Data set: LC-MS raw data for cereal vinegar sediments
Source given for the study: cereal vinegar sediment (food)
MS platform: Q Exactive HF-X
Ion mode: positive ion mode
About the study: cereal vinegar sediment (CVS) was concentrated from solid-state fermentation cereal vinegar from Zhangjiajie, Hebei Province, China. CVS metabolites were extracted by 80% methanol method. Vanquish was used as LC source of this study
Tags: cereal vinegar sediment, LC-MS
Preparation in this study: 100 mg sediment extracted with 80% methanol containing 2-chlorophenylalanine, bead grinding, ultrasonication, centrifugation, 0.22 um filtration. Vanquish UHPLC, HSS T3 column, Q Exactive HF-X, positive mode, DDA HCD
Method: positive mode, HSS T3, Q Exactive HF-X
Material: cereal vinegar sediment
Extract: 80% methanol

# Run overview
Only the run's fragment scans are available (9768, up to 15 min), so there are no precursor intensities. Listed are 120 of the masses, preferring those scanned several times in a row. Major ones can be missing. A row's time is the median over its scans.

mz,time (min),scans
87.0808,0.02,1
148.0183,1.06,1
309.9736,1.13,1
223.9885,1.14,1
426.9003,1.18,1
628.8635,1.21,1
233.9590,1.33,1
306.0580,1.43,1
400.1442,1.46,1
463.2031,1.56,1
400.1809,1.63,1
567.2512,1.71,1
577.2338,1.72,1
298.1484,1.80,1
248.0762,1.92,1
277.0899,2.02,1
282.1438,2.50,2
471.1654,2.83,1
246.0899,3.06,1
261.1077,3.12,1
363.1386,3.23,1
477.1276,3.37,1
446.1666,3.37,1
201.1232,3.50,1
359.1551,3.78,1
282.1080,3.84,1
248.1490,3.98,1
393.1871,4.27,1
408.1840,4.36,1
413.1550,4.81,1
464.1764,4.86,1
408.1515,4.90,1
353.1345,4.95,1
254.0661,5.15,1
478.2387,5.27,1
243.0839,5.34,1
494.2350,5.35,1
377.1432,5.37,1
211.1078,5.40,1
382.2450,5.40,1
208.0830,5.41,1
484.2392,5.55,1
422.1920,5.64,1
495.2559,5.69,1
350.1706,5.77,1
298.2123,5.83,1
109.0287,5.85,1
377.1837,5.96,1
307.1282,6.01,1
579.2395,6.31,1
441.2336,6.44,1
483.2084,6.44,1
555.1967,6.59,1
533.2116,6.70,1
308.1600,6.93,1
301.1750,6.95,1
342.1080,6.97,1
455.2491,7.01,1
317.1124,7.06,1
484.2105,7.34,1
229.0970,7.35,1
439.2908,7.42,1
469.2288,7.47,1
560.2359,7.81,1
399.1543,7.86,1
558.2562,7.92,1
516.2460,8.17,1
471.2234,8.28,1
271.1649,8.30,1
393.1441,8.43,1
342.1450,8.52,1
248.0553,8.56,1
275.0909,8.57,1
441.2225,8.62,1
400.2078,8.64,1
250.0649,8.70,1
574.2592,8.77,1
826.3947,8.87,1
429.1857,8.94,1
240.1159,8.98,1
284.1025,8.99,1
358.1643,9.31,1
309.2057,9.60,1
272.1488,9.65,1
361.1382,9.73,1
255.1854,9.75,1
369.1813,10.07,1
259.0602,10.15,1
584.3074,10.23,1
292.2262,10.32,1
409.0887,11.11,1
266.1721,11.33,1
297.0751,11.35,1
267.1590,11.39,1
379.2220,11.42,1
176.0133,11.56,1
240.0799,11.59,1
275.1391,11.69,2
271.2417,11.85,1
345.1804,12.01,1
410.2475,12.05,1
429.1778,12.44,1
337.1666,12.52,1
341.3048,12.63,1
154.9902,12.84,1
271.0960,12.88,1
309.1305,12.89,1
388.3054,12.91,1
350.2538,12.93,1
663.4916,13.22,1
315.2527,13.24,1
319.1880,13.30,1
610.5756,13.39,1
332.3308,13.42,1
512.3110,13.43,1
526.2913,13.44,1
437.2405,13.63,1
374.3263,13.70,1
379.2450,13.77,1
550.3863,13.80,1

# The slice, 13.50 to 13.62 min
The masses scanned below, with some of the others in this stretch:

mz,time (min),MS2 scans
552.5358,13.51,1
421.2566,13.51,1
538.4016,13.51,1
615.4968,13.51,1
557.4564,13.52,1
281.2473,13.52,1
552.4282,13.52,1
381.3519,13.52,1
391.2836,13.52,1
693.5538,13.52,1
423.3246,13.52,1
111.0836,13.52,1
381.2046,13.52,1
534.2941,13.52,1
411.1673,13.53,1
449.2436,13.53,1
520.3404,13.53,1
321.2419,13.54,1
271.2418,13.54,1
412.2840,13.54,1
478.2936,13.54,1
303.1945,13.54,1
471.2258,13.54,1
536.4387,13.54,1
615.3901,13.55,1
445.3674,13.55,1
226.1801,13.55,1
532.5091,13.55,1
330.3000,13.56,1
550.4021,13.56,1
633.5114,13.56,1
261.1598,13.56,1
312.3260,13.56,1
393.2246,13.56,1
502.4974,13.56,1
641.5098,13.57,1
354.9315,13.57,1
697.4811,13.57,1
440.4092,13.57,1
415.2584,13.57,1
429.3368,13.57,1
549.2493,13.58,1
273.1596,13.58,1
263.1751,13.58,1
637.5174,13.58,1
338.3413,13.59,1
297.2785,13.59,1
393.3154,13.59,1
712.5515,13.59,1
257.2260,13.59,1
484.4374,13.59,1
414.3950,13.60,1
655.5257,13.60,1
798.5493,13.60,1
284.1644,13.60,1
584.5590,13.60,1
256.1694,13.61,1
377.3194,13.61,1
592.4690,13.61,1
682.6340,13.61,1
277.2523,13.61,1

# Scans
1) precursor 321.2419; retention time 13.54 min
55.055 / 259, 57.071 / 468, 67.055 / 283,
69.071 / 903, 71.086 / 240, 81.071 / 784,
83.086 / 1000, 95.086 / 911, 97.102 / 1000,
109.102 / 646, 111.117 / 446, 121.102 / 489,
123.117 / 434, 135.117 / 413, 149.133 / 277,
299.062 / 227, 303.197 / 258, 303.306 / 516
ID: Composition C20H33O3+; not identified further.
Peak formulas, by exact mass: m/z 149.133 C11H17+; m/z 135.117 C10H15+; m/z 123.117 C9H15+; m/z 121.102 C9H13+; m/z 111.117 C8H15+; m/z 109.102 C8H13+; m/z 97.102 C7H13+; m/z 95.086 C7H11+; m/z 83.086 C6H11+; m/z 81.071 C6H9+; m/z 71.086 C5H11+; m/z 69.071 C5H9+; m/z 67.055 C5H7+; m/z 57.071 C4H9+; m/z 55.055 C4H7+

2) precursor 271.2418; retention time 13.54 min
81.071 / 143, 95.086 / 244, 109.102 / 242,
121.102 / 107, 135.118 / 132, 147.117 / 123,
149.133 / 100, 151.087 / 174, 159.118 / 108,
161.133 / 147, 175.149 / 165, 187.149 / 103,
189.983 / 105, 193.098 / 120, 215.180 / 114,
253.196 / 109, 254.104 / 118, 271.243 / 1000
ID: Neutral losses: C4H8 to 215.180. By mass alone: 159.118 C12H15+, 149.133 C11H17+, 147.117 C11H15+, 135.118 C10H15+, 121.102 C9H13+, 109.102 C8H13+, 95.086 C7H11+, 81.071 C6H9+.

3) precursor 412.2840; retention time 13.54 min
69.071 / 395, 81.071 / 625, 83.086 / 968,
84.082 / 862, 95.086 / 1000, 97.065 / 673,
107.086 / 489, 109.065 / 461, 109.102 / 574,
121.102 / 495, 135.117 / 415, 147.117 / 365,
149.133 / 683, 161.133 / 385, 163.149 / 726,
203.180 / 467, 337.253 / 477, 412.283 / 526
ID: Neutral losses: C2H5NO2 to 337.253. By mass alone: 163.149 C12H19+, 161.133 C12H17+, 149.133 C11H17+, 147.117 C11H15+, 135.117 C10H15+, 121.102 C9H13+, 109.102 C8H13+, 109.065 C7H9O+, 107.086 C8H11+, 97.065 C6H9O+, 95.086 C7H11+, 83.086 C6H11+, 81.071 C6H9+.

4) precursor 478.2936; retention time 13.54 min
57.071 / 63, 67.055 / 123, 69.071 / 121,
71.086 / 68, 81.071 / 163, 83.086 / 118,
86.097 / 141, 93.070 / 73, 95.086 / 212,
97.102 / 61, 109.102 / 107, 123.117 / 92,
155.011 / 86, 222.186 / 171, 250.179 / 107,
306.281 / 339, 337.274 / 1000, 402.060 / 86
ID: lysophosphatidylethanolamine; LPE 18:2; C23H44NO7P; [M+H]+.
Peak formulas, by exact mass: m/z 337.274 C21H37O3+; m/z 306.281 C20H36NO+; m/z 222.186 C14H24NO+; m/z 155.011 C3H8O5P+; m/z 123.117 C9H15+; m/z 109.102 C8H13+; m/z 97.102 C7H13+; m/z 95.086 C7H11+; m/z 93.070 C7H9+; m/z 83.086 C6H11+; m/z 81.071 C6H9+; m/z 71.086 C5H11+; m/z 69.071 C5H9+; m/z 67.055 C5H7+; m/z 57.071 C4H9+

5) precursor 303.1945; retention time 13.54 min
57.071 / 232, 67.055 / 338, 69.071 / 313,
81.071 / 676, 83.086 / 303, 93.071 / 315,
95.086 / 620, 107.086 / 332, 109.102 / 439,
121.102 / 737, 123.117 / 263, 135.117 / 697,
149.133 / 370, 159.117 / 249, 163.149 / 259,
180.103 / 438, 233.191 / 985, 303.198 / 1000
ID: Composition C19H27O3+; not identified further.
Peak formulas, by exact mass: m/z 303.198 C19H27O3+ (precursor); m/z 233.191 C16H25O+ (loss of C3H2O2); m/z 163.149 C12H19+; m/z 159.117 C12H15+; m/z 149.133 C11H17+; m/z 135.117 C10H15+; m/z 123.117 C9H15+; m/z 121.102 C9H13+; m/z 109.102 C8H13+; m/z 107.086 C8H11+; m/z 95.086 C7H11+; m/z 93.071 C7H9+; m/z 83.086 C6H11+; m/z 81.071 C6H9+; m/z 69.071 C5H9+; m/z 67.055 C5H7+; m/z 57.071 C4H9+

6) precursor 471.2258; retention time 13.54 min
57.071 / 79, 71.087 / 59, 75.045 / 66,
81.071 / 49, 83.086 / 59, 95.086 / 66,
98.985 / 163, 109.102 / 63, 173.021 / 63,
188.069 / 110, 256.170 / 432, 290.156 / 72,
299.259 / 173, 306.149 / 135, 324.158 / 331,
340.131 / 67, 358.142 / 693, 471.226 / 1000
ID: By mass alone: 109.102 C8H13+, 83.086 C6H11+, 81.071 C6H9+, 75.045 C3H7O2+.

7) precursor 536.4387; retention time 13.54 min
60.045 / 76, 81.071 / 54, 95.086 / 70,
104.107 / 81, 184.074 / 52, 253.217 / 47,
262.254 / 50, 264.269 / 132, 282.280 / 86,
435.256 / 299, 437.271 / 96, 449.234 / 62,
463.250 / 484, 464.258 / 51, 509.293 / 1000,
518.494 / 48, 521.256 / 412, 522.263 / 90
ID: By mass alone: 104.107 C5H14NO+, 95.086 C7H11+, 81.071 C6H9+.

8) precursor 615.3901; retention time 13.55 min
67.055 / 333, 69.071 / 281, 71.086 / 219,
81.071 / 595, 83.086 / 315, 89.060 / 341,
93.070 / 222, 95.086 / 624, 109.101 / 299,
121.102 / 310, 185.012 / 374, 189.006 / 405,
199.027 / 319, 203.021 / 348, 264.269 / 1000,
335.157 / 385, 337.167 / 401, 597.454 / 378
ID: By mass alone: 121.102 C9H13+, 109.101 C8H13+, 95.086 C7H11+, 93.070 C7H9+, 89.060 C4H9O2+, 81.071 C6H9+, 71.086 C5H11+, 69.071 C5H9+, 67.055 C5H7+.

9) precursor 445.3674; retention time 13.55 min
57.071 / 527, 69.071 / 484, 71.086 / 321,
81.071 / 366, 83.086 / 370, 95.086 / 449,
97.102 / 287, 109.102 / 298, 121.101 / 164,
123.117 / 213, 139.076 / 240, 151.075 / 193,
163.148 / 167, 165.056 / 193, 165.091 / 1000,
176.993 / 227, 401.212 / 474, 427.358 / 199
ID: Composition C29H49O3+; not identified further.
Peak formulas, by exact mass: m/z 427.358 C29H47O2+ (loss of H2O); m/z 165.091 C10H13O2+; m/z 165.056 C9H9O3+; m/z 163.148 C12H19+; m/z 151.075 C9H11O2+; m/z 139.076 C8H11O2+; m/z 123.117 C9H15+; m/z 121.101 C9H13+; m/z 109.102 C8H13+; m/z 97.102 C7H13+; m/z 95.086 C7H11+; m/z 83.086 C6H11+; m/z 81.071 C6H9+; m/z 71.086 C5H11+; m/z 69.071 C5H9+; m/z 57.071 C4H9+
Possible structures for C29H48O3 [M+H]+ (probability): 0.05 CC(=CC(=O)c1c(C)c(O)c(C)c(C)c1O)CCCC(C)CCCC(C)CCCC(C)C; 0.04 1-(2-Hydroxy-phenoxy)-trieicos-1-en-3-on, CCCCCCCCCCCCCCCCCCCCC(=O)C=COc1ccccc1O; 0.04 1-(4-hydroxy-3-methoxyphenyl)docos-2-en-1-one, CCCCCCCCCCCCCCCCCCCC=CC(=O)c1ccc(O)c(OC)c1; 0.03 CCCCCCCCCCCCCCCCCCC=CC(=O)c1ccc(OC)c(OC)c1 (in silico); 0.84 not listed

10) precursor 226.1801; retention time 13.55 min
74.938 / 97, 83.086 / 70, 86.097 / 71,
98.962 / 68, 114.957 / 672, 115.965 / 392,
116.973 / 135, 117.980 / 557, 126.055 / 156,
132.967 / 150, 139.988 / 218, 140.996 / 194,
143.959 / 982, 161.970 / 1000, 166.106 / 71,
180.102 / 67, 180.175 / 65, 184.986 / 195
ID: Ion formula probably C13H24NO2+. The call may need more than this one scan. Some main peaks are unassigned, so the spectrum may be mixed.

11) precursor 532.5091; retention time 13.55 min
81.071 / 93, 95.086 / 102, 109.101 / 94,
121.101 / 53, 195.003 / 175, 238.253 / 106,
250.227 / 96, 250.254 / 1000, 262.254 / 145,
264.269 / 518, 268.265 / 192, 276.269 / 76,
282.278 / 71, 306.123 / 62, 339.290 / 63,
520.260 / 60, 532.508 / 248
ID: Composition C35H66NO2+; not identified further.
Peak formulas, by exact mass: m/z 532.508 C35H66NO2+ (precursor); m/z 276.269 C19H34N+; m/z 268.265 C17H34NO+; m/z 264.269 C18H34N+; m/z 262.254 C18H32N+; m/z 250.254 C17H32N+; m/z 121.101 C9H13+; m/z 109.101 C8H13+; m/z 95.086 C7H11+; m/z 81.071 C6H9+

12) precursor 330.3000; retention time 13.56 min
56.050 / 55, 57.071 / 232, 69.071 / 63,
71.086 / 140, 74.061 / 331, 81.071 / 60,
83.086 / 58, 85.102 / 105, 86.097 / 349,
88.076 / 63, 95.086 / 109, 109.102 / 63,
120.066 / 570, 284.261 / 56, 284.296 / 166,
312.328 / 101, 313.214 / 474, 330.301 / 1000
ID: Likely CCCCCCCCCCCCCCCNC(C(=O)O)C(C)O or a close isomer (C19H39NO3, [M+H]+).
Peak formulas, by exact mass: m/z 330.301 C19H40NO3+ (precursor); m/z 284.296 C18H38NO+ (loss of CH2O2); m/z 120.066 C4H10NO3+; m/z 109.102 C8H13+; m/z 95.086 C7H11+; m/z 88.076 C4H10NO+; m/z 86.097 C5H12N+; m/z 85.102 C6H13+; m/z 83.086 C6H11+; m/z 81.071 C6H9+; m/z 74.061 C3H8NO+; m/z 71.086 C5H11+; m/z 69.071 C5H9+; m/z 57.071 C4H9+; m/z 56.050 C3H6N+
Possible structures for C19H39NO3 [M+H]+ (probability): 0.18 CCCCCCCCCCCCCCCNC(C(=O)O)C(C)O; 0.82 not listed

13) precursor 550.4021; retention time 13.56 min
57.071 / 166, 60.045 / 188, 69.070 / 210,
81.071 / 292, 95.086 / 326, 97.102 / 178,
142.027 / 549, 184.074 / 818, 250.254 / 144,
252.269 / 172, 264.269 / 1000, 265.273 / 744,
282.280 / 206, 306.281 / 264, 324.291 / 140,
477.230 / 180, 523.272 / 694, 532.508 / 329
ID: By mass alone: 97.102 C7H13+, 95.086 C7H11+, 81.071 C6H9+, 69.070 C5H9+, 60.045 C2H6NO+, 57.071 C4H9+.

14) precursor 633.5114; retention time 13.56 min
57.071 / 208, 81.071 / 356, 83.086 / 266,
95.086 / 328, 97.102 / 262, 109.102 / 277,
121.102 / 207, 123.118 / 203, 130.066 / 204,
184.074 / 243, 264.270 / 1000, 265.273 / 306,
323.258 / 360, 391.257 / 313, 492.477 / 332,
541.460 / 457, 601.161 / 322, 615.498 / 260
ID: By mass alone: 130.066 C9H8N+, 123.118 C9H15+, 121.102 C9H13+, 109.102 C8H13+, 97.102 C7H13+, 83.086 C6H11+, 81.071 C6H9+.

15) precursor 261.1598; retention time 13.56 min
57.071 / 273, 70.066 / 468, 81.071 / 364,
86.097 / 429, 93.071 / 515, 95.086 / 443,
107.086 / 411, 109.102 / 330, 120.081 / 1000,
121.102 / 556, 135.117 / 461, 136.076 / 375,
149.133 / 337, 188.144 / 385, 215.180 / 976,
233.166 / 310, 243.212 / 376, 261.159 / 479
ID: Ion formula probably C15H21N2O2+. The call may need more than this one scan.
Peak formulas, by exact mass: m/z 261.159 C15H21N2O2+ (precursor); m/z 233.166 C14H21N2O+ (loss of CO); m/z 188.144 C13H18N+ (loss of C2H3NO2); m/z 149.133 C11H17+; m/z 136.076 C8H10NO+; m/z 135.117 C10H15+; m/z 121.102 C9H13+; m/z 120.081 C8H10N+; m/z 109.102 C8H13+; m/z 107.086 C8H11+; m/z 95.086 C7H11+; m/z 93.071 C7H9+; m/z 86.097 C5H12N+; m/z 81.071 C6H9+; m/z 70.066 C4H8N+; m/z 57.071 C4H9+
Possible structures for C15H21N2O2 [M]+ (probability): 0.29 COC(=O)C(Cc1c[nH]c2ccccc12)[N+](C)(C)C; 0.71 not listed

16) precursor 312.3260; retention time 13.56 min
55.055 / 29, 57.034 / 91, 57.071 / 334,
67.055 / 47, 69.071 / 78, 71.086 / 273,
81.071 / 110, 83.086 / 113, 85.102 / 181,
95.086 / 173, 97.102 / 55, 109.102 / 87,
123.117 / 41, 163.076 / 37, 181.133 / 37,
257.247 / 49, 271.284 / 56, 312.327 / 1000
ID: Composition C20H42NO+; not identified further.
Peak formulas, by exact mass: m/z 312.327 C20H42NO+ (precursor); m/z 123.117 C9H15+; m/z 109.102 C8H13+; m/z 97.102 C7H13+; m/z 95.086 C7H11+; m/z 85.102 C6H13+; m/z 83.086 C6H11+; m/z 81.071 C6H9+; m/z 71.086 C5H11+; m/z 69.071 C5H9+; m/z 67.055 C5H7+; m/z 57.071 C4H9+; m/z 57.034 C3H5O+; m/z 55.055 C4H7+

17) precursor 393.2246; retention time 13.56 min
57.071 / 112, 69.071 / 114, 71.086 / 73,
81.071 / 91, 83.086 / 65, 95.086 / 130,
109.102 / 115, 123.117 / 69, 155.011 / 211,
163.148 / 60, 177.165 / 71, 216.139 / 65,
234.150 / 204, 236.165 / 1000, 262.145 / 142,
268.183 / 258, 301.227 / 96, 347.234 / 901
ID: By mass alone: 163.148 C12H19+, 123.117 C9H15+, 109.102 C8H13+, 95.086 C7H11+, 83.086 C6H11+, 81.071 C6H9+.

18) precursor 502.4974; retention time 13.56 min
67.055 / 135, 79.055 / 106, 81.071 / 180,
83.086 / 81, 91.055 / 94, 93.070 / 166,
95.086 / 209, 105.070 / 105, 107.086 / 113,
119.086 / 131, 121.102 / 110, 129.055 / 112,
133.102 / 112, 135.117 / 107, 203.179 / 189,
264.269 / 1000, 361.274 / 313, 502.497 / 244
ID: Ion formula probably C34H64NO+.
Peak formulas, by exact mass: m/z 502.497 C34H64NO+ (precursor); m/z 264.269 C18H34N+; m/z 135.117 C10H15+; m/z 133.102 C10H13+; m/z 121.102 C9H13+; m/z 119.086 C9H11+; m/z 107.086 C8H11+; m/z 105.070 C8H9+; m/z 95.086 C7H11+; m/z 93.070 C7H9+; m/z 91.055 C7H7+; m/z 83.086 C6H11+; m/z 81.071 C6H9+; m/z 79.055 C6H7+; m/z 67.055 C5H7+

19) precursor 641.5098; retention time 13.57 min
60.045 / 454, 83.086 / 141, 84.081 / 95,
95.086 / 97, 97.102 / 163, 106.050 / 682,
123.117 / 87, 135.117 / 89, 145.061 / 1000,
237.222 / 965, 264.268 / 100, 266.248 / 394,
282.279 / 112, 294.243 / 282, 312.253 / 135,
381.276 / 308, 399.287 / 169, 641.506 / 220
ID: Ion C36H69N2O7+, likely [M+H]+ of C36H68N2O7; structure open.
Peak formulas, by exact mass: m/z 641.506 C36H69N2O7+ (precursor); m/z 399.287 C21H39N2O5+; m/z 381.276 C21H37N2O4+; m/z 294.243 C18H32NO2+; m/z 266.248 C17H32NO+; m/z 237.222 C16H29O+; m/z 145.061 C5H9N2O3+; m/z 135.117 C10H15+; m/z 123.117 C9H15+; m/z 106.050 C3H8NO3+; m/z 97.102 C7H13+; m/z 95.086 C7H11+; m/z 84.081 C5H10N+; m/z 83.086 C6H11+; m/z 60.045 C2H6NO+
Possible structures for C36H68N2O7 [M+H]+ (probability): 0.10 CC(C)CCCCCCCCCCCC(=O)OC(CCCCCCCCCCC(C)C)CC(=O)NCC(=O)NC(CO)C(=O)O; 0.08 Topostin D (D640), CCCCCCCCCCCCCC(CC(=O)NCC(=O)NC(CO)C(=O)O)OC(=O)CCCCCCCCCCCC(C)C; 0.82 not listed

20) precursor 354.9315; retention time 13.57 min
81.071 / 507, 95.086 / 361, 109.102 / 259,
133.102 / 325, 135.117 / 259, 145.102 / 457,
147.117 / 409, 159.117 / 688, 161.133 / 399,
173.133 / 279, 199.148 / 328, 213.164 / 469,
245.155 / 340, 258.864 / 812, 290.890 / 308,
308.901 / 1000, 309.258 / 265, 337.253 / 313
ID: By mass alone: 147.117 C11H15+, 145.102 C11H13+, 135.117 C10H15+, 133.102 C10H13+, 109.102 C8H13+, 95.086 C7H11+, 81.071 C6H9+.

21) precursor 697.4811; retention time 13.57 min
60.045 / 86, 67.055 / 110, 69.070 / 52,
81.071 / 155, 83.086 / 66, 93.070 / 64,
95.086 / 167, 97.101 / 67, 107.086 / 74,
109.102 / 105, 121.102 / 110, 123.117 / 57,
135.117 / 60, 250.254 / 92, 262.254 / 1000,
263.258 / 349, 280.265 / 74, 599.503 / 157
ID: By mass alone: 123.117 C9H15+, 121.102 C9H13+, 109.102 C8H13+, 107.086 C8H11+, 97.101 C7H13+, 95.086 C7H11+, 93.070 C7H9+, 83.086 C6H11+, 81.071 C6H9+, 69.070 C5H9+, 60.045 C2H6NO+.

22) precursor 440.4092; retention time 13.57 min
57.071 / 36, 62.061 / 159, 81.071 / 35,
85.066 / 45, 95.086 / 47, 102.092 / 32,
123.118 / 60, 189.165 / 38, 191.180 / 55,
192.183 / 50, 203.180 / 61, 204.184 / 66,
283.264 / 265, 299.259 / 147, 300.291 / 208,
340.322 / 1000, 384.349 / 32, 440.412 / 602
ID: Ion C27H54NO3+, likely [M+H]+ of C27H53NO3; structure open.
Peak formulas, by exact mass: m/z 440.412 C27H54NO3+ (precursor); m/z 340.322 C21H42NO2+; m/z 300.291 C18H38NO2+; m/z 299.259 C18H35O3+; m/z 283.264 C18H35O2+; m/z 203.180 C15H23+; m/z 191.180 C14H23+; m/z 123.118 C9H15+; m/z 95.086 C7H11+; m/z 85.066 C5H9O+; m/z 62.061 C2H8NO+
Possible structures for C27H53NO3 [M+H]+ (probability): 0.20 CCCCCCCCCCCCCCCC(=O)OCCN1C(C)(C)CC(O)CC1(C)C (in silico); 0.80 not listed

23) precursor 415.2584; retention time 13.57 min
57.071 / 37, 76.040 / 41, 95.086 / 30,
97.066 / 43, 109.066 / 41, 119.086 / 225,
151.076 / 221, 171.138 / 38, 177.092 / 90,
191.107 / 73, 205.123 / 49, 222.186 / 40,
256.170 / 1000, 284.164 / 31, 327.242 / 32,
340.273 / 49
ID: Ranked ion formulas (unconfirmed): C24H35N2O4+ 0.63. Top candidate: [M+H]+ of C24H34N2O4. Under C24H35N2O4+: assigned ions: 256.170 C17H22NO+, 205.123 C13H17O2+, 191.107 C12H15O2+, 177.092 C11H13O2+, 151.076 C9H11O2+, 119.086 C9H11+, 109.066 C7H9O+, 97.066 C6H9O+, 76.040 C2H6NO2+.

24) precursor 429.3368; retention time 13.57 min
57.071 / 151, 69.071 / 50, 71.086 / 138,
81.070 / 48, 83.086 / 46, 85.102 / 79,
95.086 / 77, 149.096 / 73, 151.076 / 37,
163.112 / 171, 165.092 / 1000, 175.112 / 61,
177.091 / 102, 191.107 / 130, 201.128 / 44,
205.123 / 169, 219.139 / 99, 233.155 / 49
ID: Ranked ion formulas (unconfirmed): C28H45O3+ 0.61. Under C28H45O3+: fragments: 233.155 C15H21O2+, 219.139 C14H19O2+, 205.123 C13H17O2+, 201.128 C14H17O+, 191.107 C12H15O2+, 177.091 C11H13O2+, 175.112 C12H15O+, 165.092 C10H13O2+, 163.112 C11H15O+, 149.096 C10H13O+, 95.086 C7H11+, 85.102 C6H13+, 83.086 C6H11+, 81.070 C6H9+, 71.086 C5H11+, 69.071 C5H9+, 57.071 C4H9+.

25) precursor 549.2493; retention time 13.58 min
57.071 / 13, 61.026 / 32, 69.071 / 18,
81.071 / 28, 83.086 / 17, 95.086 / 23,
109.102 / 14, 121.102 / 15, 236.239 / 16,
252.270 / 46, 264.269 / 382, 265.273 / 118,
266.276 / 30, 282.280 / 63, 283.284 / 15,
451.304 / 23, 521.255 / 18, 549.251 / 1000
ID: By mass alone: 95.086 C7H11+, 81.071 C6H9+.

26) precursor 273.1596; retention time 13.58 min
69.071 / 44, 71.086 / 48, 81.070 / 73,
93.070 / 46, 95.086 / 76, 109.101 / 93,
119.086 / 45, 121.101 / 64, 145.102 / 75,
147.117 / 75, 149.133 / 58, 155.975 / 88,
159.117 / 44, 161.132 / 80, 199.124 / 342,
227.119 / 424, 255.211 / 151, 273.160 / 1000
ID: Ion formula probably C16H21N2O2+.
Peak formulas, by exact mass: m/z 273.160 C16H21N2O2+ (precursor); m/z 227.119 C14H15N2O+ (loss of C2H6O); m/z 199.124 C13H15N2+ (loss of C3H6O2); m/z 161.132 C12H17+; m/z 159.117 C12H15+; m/z 149.133 C11H17+; m/z 147.117 C11H15+; m/z 145.102 C11H13+; m/z 121.101 C9H13+; m/z 119.086 C9H11+; m/z 109.101 C8H13+; m/z 95.086 C7H11+; m/z 93.070 C7H9+; m/z 81.070 C6H9+; m/z 71.086 C5H11+; m/z 69.071 C5H9+

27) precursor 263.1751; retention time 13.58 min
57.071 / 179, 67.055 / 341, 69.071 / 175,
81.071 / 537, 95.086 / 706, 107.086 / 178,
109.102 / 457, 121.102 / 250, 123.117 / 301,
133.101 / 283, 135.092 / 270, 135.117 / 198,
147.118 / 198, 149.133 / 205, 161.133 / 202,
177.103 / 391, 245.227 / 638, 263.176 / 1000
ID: By mass alone: 161.133 C12H17+, 149.133 C11H17+, 147.118 C11H15+, 135.117 C10H15+, 135.092 C8H11N2+, 133.101 C10H13+, 123.117 C9H15+, 121.102 C9H13+, 109.102 C8H13+, 107.086 C8H11+, 95.086 C7H11+, 81.071 C6H9+, 57.071 C4H9+.

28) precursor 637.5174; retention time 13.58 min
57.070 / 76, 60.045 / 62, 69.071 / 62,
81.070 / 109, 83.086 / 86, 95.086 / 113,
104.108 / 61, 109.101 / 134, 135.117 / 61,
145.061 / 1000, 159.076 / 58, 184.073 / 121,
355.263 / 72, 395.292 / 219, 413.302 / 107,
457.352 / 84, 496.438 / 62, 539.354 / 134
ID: By mass alone: 145.061 C5H9N2O3+, 135.117 C10H15+, 109.101 C8H13+, 104.108 C5H14NO+, 95.086 C7H11+, 83.086 C6H11+, 81.070 C6H9+, 69.071 C5H9+, 60.045 C2H6NO+, 57.070 C4H9+. Ranked ion formulas (unconfirmed): C34H73N2O6S+ 0.08.

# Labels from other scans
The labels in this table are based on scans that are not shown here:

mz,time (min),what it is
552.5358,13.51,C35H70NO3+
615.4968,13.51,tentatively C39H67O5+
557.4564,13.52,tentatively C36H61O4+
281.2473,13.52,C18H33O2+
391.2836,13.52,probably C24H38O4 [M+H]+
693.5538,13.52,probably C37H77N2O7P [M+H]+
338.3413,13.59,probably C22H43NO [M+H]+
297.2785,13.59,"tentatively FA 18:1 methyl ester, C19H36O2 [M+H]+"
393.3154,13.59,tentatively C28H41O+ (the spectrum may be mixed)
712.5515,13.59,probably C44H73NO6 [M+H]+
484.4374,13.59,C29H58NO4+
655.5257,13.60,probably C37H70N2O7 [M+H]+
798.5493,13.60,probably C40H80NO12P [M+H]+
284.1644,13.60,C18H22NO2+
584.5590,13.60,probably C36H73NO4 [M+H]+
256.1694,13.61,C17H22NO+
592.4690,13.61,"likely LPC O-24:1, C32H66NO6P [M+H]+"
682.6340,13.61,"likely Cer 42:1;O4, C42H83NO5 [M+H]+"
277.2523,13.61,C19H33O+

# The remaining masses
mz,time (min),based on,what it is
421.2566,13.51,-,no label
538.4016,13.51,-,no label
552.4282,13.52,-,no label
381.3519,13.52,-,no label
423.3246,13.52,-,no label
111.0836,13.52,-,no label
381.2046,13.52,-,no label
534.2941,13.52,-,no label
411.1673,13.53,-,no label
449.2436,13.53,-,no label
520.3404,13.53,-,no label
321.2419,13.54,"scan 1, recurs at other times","C20H33O3+ (perhaps background, or a peak's tail)"
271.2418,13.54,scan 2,no label
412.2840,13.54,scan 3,no label
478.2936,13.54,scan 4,"LPE 18:2, C23H44NO7P [M+H]+"
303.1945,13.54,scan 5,C19H27O3+
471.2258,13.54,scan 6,no label
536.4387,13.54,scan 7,no label
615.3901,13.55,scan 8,no label
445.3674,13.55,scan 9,C29H49O3+
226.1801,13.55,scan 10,tentatively C13H24NO2+ (the spectrum may be mixed)
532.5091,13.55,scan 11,C35H66NO2+
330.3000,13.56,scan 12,"likely CCCCCCCCCCCCCCCNC(C(=O)O)C(C)O or an isomer, C19H39NO3 [M+H]+"
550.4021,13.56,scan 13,no label
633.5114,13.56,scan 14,no label
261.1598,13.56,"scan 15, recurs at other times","tentatively C15H21N2O2+ (perhaps background, or a peak's tail)"
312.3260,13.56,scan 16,C20H42NO+
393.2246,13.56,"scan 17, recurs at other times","no label (perhaps background, or a peak's tail)"
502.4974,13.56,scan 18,tentatively C34H64NO+
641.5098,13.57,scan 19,probably C36H68N2O7 [M+H]+
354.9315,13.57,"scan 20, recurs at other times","no label (perhaps background, or a peak's tail)"
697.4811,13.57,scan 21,no label
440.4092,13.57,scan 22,probably C27H53NO3 [M+H]+
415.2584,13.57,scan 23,no label
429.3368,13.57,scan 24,no label
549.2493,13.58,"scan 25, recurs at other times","no label (perhaps background, or a peak's tail)"
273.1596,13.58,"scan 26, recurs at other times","tentatively C16H21N2O2+ (perhaps background, or a peak's tail)"
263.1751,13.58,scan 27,no label
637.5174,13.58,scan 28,no label
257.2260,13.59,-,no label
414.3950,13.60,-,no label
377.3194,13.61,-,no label